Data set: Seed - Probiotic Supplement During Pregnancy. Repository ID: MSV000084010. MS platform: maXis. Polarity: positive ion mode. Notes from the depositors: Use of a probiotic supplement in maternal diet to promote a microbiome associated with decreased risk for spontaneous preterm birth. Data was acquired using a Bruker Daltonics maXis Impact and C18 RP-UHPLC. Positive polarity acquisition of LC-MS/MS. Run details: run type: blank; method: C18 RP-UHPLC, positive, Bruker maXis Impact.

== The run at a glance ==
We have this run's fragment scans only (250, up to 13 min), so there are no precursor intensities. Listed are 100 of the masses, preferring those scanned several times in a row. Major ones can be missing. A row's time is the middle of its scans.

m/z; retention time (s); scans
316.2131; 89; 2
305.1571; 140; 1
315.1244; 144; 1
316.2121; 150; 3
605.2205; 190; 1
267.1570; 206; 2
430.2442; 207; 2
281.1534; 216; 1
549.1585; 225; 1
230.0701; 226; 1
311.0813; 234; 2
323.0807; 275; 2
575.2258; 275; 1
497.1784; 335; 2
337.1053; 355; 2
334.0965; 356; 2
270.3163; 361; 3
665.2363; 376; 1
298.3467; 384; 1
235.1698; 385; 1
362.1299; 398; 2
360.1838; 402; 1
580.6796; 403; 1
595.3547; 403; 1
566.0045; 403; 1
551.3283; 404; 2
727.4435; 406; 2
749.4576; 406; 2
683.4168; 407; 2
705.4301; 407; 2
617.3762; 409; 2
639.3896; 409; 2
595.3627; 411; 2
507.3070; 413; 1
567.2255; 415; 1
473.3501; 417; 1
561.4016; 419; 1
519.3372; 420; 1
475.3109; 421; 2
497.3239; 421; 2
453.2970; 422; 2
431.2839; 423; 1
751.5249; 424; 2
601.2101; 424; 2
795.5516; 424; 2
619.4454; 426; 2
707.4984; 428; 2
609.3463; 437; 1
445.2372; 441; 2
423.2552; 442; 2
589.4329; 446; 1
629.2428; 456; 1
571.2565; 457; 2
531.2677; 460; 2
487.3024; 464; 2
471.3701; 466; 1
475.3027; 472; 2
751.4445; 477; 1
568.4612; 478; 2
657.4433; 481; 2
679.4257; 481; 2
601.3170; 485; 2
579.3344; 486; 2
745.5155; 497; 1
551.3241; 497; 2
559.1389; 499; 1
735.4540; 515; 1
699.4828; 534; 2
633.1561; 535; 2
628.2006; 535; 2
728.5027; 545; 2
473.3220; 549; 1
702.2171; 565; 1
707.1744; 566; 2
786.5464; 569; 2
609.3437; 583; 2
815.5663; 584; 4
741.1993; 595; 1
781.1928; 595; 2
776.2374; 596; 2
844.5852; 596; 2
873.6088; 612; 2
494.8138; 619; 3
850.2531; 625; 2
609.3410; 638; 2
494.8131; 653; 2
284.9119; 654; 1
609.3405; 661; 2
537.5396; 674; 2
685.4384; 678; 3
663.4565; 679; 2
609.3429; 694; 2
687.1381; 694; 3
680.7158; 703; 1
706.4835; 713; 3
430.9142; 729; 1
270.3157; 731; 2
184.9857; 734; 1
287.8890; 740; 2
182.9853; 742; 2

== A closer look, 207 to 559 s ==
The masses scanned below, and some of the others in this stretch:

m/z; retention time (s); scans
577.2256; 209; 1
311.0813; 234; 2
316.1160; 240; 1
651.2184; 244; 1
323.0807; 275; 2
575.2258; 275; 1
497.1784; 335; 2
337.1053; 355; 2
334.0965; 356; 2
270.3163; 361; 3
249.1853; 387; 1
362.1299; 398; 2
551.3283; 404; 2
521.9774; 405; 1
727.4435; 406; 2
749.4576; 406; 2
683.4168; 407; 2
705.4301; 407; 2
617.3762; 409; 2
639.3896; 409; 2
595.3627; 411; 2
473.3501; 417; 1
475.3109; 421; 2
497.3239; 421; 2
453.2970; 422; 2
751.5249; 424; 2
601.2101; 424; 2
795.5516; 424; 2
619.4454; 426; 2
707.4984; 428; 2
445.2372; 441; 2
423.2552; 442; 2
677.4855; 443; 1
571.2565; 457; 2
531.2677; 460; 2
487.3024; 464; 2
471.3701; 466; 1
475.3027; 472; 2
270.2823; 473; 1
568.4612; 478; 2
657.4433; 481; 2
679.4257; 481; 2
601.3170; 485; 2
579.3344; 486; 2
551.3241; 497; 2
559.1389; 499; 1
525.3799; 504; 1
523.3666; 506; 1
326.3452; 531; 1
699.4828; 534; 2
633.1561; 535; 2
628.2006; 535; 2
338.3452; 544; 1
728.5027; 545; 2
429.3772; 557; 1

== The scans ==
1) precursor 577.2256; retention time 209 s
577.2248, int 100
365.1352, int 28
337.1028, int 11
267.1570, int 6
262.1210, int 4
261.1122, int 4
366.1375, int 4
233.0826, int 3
Tentative formulas, best first: C24H37N2O14+, score 0.15. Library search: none.

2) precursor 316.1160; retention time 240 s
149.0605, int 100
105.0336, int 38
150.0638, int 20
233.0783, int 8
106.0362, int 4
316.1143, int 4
Tentative formulas, best first: C12H18N3O7+, score 0.10. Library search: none.

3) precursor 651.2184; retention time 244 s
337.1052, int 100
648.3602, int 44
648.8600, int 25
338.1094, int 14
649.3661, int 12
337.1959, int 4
Tentative composition C36H36NaO10+. (p = 0.87)

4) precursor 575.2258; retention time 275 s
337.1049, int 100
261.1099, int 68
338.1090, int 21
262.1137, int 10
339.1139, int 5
Tentative composition C31H36NaO9+. (p = 0.60)

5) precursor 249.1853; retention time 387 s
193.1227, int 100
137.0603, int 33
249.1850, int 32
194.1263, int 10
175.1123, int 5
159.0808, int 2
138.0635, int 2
Likely 3',5'-Bis(tert-butyl)-4'-hydroxyacetophenone, CC(=O)c1cc(C(C)(C)C)c(O)c(C(C)(C)C)c1 (C16H24O2, [M+H]+). (p = 0.86).
Fragment ions: 249.1850: C16H25O2+ (precursor); 193.1227: C12H17O2+ from *c1cc(C(C)=O)cc(C(C)(C)C)c1O; 175.1123: C12H15O+ loss of C4H10O; 137.0603: C8H9O2+
Structure candidates for C16H24O2 [M+H]+, most likely first: 3',5'-Bis(tert-butyl)-4'-hydroxyacetophenone, CC(=O)c1cc(C(C)(C)C)c(O)c(C(C)(C)C)c1 86%; 1-(3,5-dibutyl-4-hydroxyphenyl)ethanone, CCCCc1cc(C(C)=O)cc(CCCC)c1O 4%; something else 10%

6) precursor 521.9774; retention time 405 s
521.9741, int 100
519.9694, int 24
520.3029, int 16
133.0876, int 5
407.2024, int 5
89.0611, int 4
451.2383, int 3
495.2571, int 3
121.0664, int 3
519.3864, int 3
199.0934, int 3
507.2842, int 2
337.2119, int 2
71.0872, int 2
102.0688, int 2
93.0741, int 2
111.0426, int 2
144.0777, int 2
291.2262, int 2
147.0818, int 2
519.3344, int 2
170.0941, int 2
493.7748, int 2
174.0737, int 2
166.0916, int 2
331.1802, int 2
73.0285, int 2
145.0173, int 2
Low-mass fragments fit 89.0611 C4H9O2+, 73.0285 C3H5O2+, 71.0872 C5H11+. Commonly read as 89.0611 (polyethylene glycol unit), though other structures fit. Formula: undetermined. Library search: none.

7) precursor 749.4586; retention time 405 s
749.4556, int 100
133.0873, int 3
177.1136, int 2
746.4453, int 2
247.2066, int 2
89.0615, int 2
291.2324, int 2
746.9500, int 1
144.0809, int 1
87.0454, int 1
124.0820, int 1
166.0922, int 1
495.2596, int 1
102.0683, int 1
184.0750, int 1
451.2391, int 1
Low-mass fragments fit 89.0615 C4H9O2+, 87.0454 C4H7O2+. Commonly read as 89.0615 (polyethylene glycol unit), though other structures fit. Formula: undetermined. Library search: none.

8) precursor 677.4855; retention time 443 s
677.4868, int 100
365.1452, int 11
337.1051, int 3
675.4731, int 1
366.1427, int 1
Tentative composition C35H70N2O8P+. A better scan would help confirm this.

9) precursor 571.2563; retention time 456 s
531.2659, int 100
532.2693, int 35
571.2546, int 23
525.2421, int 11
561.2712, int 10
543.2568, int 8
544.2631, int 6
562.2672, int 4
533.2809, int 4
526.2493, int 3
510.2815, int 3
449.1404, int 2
Tentative formulas, best first: C29H40NaO10+, score 0.08. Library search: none.

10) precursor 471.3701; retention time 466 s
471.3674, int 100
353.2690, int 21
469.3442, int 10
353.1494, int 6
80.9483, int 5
Tentative composition C27H51O6+.

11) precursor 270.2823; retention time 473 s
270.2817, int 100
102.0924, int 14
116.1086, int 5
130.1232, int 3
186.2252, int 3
C17H36NO+; most likely C17H35NO as [M+H]+. No structure assigned. (p = 0.86).
Fragment ions: 270.2817: C17H36NO+ (precursor); 130.1232: C7H16NO+; 116.1086: C6H14NO+; 102.0924: C5H12NO+
Structure candidates for C17H35NO [M+H]+, most likely first: Capsi-amide, CC(=O)NCCCCCCCCCCCCC(C)C 16%; N-dodecylpentanamide, CCCCCCCCCCCCNC(=O)CCCC 10%; something else 74%

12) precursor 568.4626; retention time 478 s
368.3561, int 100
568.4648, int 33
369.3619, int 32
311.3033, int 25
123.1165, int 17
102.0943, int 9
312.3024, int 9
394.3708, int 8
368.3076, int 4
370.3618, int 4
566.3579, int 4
C33H62NO6+; most likely C33H61NO6 as [M+H]+. No structure assigned. (p = 0.85).
Fragment ions: 568.4648: C33H62NO6+ (precursor); 394.3708: C25H48NO2+; 368.3561: C23H46NO2+; 123.1165: C9H15+
Structure candidates for C33H61NO6 [M+H]+, most likely first: CCCCCCCCCCCCCCCCCC(=O)OCCN1C(C)(C)CC(OC(=O)CCC(=O)O)CC1(C)C (in silico) 22%; something else 78%

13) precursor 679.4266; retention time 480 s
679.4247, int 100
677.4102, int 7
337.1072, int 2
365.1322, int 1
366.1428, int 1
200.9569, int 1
Tentative composition C39H60NaO8+. A better scan would help confirm this.

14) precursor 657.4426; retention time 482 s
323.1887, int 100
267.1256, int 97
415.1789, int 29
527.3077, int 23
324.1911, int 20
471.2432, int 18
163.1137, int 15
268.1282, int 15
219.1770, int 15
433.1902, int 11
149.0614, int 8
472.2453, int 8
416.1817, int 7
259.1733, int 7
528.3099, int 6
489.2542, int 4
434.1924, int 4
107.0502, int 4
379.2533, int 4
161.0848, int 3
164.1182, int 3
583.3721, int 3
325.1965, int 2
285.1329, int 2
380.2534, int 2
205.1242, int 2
[M+H]+ of C39H60O8; best candidate, uncertain: CC(C)(C)c1cc(CCC(=O)OCC(CO)(CO)COC(=O)CCc2cc(C(C)(C)C)c(O)c(C(C)(C)C)c2)cc(C(C)(C)C)c1O. (p = 0.65).
Fragment ions: 489.2542: C27H37O8+; 471.2432: C27H35O7+; 433.1902: C23H29O8+; 415.1789: C23H27O7+; 323.1887: C18H27O5+; 267.1256: C14H19O5+; 219.1770: C15H23O+; 163.1137: C11H15O+; 149.0614: C9H9O2+
Structure candidates for C39H60O8 [M+H]+, most likely first: CC(C)(C)c1cc(CCC(=O)OCC(CO)(CO)COC(=O)CCc2cc(C(C)(C)C)c(O)c(C(C)(C)C)c2)cc(C(C)(C)C)c1O 65%; CC(C)(C)c1cc(CCC(=O)OCC(C)(COC(=O)CCc2cc(C(C)(C)C)c(O)c(C(C)(C)C)c2)C(O)O)cc(C(C)(C)C)c1O 7%; something else 28%

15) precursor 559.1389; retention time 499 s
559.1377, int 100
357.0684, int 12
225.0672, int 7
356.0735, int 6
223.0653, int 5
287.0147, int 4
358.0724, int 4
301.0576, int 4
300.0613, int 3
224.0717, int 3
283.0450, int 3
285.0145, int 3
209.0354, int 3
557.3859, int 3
Likely siloxane background ion. A better scan would help confirm this. (p = 0.76)

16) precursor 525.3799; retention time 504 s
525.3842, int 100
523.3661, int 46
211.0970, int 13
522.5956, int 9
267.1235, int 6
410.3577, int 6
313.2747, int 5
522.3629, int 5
Tentative formulas, best first: C30H53O7+, score 0.38. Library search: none.

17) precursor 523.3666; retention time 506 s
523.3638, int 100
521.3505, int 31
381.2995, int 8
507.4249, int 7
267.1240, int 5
Tentative composition C28H52NaO7+. A better scan would help confirm this.

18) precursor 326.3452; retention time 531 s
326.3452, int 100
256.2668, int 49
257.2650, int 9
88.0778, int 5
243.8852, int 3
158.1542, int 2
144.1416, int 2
C21H44NO+; most likely C21H43NO as [M+H]+. No structure assigned. (p = 0.99). Likely class: Fatty Acyls.
Fragment ions: 326.3452: C21H44NO+ (precursor); 256.2668: C16H34NO+ loss of C5H10; 158.1542: C9H20NO+
Structure candidates for C21H43NO [M+H]+, most likely first: amylamine-C16:0, CCCCCCCCCCCCCCCC(=O)NCCCCC 16%; N-(3-methylbutyl)hexadecanamide, CCCCCCCCCCCCCCCC(=O)NCCC(C)C 10%; CCCCCCCCCCCCCCCC(=O)NCC(C)CC (in silico) 6%; something else 68%

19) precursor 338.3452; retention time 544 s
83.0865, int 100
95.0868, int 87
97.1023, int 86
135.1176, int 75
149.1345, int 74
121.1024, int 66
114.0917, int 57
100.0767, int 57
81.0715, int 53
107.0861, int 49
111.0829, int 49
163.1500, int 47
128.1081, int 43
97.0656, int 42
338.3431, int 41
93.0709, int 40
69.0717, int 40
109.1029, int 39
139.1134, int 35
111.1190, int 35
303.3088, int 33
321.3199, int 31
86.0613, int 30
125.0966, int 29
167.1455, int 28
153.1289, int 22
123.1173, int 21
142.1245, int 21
C22H44NO+; most likely C22H43NO as [M+H]+. No structure assigned. (p = 0.96).
Fragment ions: 338.3431: C22H44NO+ (precursor); 163.1500: C12H19+; 153.1289: C10H17O+; 149.1345: C11H17+; 142.1245: C8H16NO+; 139.1134: C9H15O+; 135.1176: C10H15+; 128.1081: C7H14NO+; 125.0966: C8H13O+; 123.1173: C9H15+; 121.1024: C9H13+; 114.0917: C6H12NO+; 109.1029: C8H13+; 107.0861: C8H11+; 100.0767: C5H10NO+; 97.1023: C7H13+; 97.0656: C6H9O+; 95.0868: C7H11+; 93.0709: C7H9+; 86.0613: C4H8NO+; 83.0865: C6H11+; 81.0715: C6H9+; 69.0717: C5H9+

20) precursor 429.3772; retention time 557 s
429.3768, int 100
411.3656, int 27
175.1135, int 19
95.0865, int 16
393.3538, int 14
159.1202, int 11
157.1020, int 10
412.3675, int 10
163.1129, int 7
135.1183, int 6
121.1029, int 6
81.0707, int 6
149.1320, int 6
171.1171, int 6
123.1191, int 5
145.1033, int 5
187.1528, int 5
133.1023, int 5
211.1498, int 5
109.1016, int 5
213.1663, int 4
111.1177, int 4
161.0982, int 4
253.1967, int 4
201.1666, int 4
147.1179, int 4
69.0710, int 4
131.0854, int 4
Tentatively CCC(CCC(C)C1CCC2C3C(=O)C=C4CC(O)CCC4(C)C3CCC12C)C(C)C or a related isomer (C29H48O2, [M+H]+). (p = 0.50).
Fragment ions: 429.3768: C29H49O2+ (precursor); 411.3656: C29H47O+ loss of H2O; 393.3538: C29H45+ loss of 2 H2O; 213.1663: C16H21+; 211.1498: C16H19+; 175.1135: C12H15O+; 171.1171: C13H15+; 163.1129: C11H15O+; 161.0982: C11H13O+; 157.1020: C12H13+; 149.1320: C11H17+; 147.1179: C11H15+; 145.1033: C11H13+; 135.1183: C10H15+; 133.1023: C10H13+; 131.0854: C10H11+; 121.1029: C9H13+; 111.1177: C8H15+; 109.1016: C8H13+; 95.0865: C7H11+; 81.0707: C6H9+; 69.0710: C5H9+
Structure candidates for C29H48O2 [M+H]+, most likely first: CCC(CCC(C)C1CCC2C3C(=O)C=C4CC(O)CCC4(C)C3CCC12C)C(C)C 24%; 6alpha-hydroxystigmast-4-en-3-one, CCC(CCC(C)C1CCC2C3CC(O)C4=CC(=O)CCC4(C)C3CCC12C)C(C)C 10%; CCC(CCC(C)C1CCC2C3C(C=O)=C4CC(O)CCC4(C)C3CCC12C)C(C)C 5%; something else 61%

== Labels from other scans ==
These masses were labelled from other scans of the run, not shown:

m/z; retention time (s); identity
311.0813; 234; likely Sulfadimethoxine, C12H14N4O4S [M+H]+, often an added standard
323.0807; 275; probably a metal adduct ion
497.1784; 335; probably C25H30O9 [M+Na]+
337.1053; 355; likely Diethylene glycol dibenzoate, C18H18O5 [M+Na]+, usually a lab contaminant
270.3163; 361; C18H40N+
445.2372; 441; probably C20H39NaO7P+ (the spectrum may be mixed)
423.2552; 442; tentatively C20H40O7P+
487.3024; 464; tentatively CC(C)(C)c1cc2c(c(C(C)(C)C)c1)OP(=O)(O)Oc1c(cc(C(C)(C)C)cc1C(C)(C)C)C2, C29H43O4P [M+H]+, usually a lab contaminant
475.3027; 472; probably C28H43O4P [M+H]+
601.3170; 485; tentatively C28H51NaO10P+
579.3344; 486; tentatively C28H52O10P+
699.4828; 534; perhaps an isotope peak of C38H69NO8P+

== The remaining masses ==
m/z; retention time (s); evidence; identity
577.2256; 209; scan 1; unknown
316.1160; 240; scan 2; unknown
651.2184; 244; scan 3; tentatively C36H36NaO10+
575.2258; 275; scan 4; tentatively C31H36NaO9+
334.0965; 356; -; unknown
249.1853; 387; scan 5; likely 3',5'-Bis(tert-butyl)-4'-hydroxyacetophenone, C16H24O2 [M+H]+, usually a lab contaminant
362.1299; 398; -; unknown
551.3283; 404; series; likely a PEG-type polymer or detergent, one of a series with steps of C2H4O
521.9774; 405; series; likely a PEG-type polymer or detergent, one of a series with steps of C2H4O
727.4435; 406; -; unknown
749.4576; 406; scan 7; unknown
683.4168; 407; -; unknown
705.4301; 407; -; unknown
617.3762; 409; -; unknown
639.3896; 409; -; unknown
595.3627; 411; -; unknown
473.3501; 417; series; likely a PEG-type polymer or detergent, one of a series with steps of C2H4O
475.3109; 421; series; likely a PEG-type polymer or detergent, one of a series with steps of C2H4O
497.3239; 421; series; likely a PEG-type polymer or detergent, one of a series with steps of C2H4O
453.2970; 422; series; likely a PEG-type polymer or detergent, one of a series with steps of C2H4O
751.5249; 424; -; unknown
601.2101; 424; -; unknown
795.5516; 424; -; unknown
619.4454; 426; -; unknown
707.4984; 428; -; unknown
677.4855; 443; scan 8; tentatively C35H70N2O8P+
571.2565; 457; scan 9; unknown
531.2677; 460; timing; probably [M+2Na-H]+ of the molecule that gives 487.3024 (C29H43O4P), usually a lab contaminant
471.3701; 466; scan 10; tentatively C27H51O6+
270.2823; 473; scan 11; probably C17H35NO [M+H]+
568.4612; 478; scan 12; probably C33H61NO6 [M+H]+
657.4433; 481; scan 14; tentatively CC(C)(C)c1cc(CCC(=O)OCC(CO)(CO)COC(=O)CCc2cc(C(C)(C)C)c(O)c(C(C)(C)C)c2)cc(C(C)(C)C)c1O, C39H60O8 [M+H]+, usually a lab contaminant
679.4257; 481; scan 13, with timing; probably [M+Na]+ of the molecule that gives 657.4433 (C39H60O8), usually a lab contaminant
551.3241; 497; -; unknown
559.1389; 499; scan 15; probably a siloxane background ion
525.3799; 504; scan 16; unknown
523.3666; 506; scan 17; tentatively C28H52NaO7+
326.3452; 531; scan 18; probably C21H43NO [M+H]+
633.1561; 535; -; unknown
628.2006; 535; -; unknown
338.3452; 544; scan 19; probably C22H43NO [M+H]+
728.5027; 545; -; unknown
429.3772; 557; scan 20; tentatively CCC(CCC(C)C1CCC2C3C(=O)C=C4CC(O)CCC4(C)C3CCC12C)C(C)C or an isomer, C29H48O2 [M+H]+

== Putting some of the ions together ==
- At 464 s, 2 masses probably come from one molecule, tentatively CC(C)(C)c1cc2c(c(C(C)(C)C)c1)OP(=O)(O)Oc1c(cc(C(C)(C)C)cc1C(C)(C)C)C2 (C29H43O4P), usually a lab contaminant: 487.3024 [M+H]+ and 531.2677 [M+2Na-H]+.
- At 481 s, 2 masses probably come from one molecule, tentatively CC(C)(C)c1cc(CCC(=O)OCC(CO)(CO)COC(=O)CCc2cc(C(C)(C)C)c(O)c(C(C)(C)C)c2)cc(C(C)(C)C)c1O (C39H60O8), usually a lab contaminant: 657.4433 [M+H]+ and 679.4257 [M+Na]+.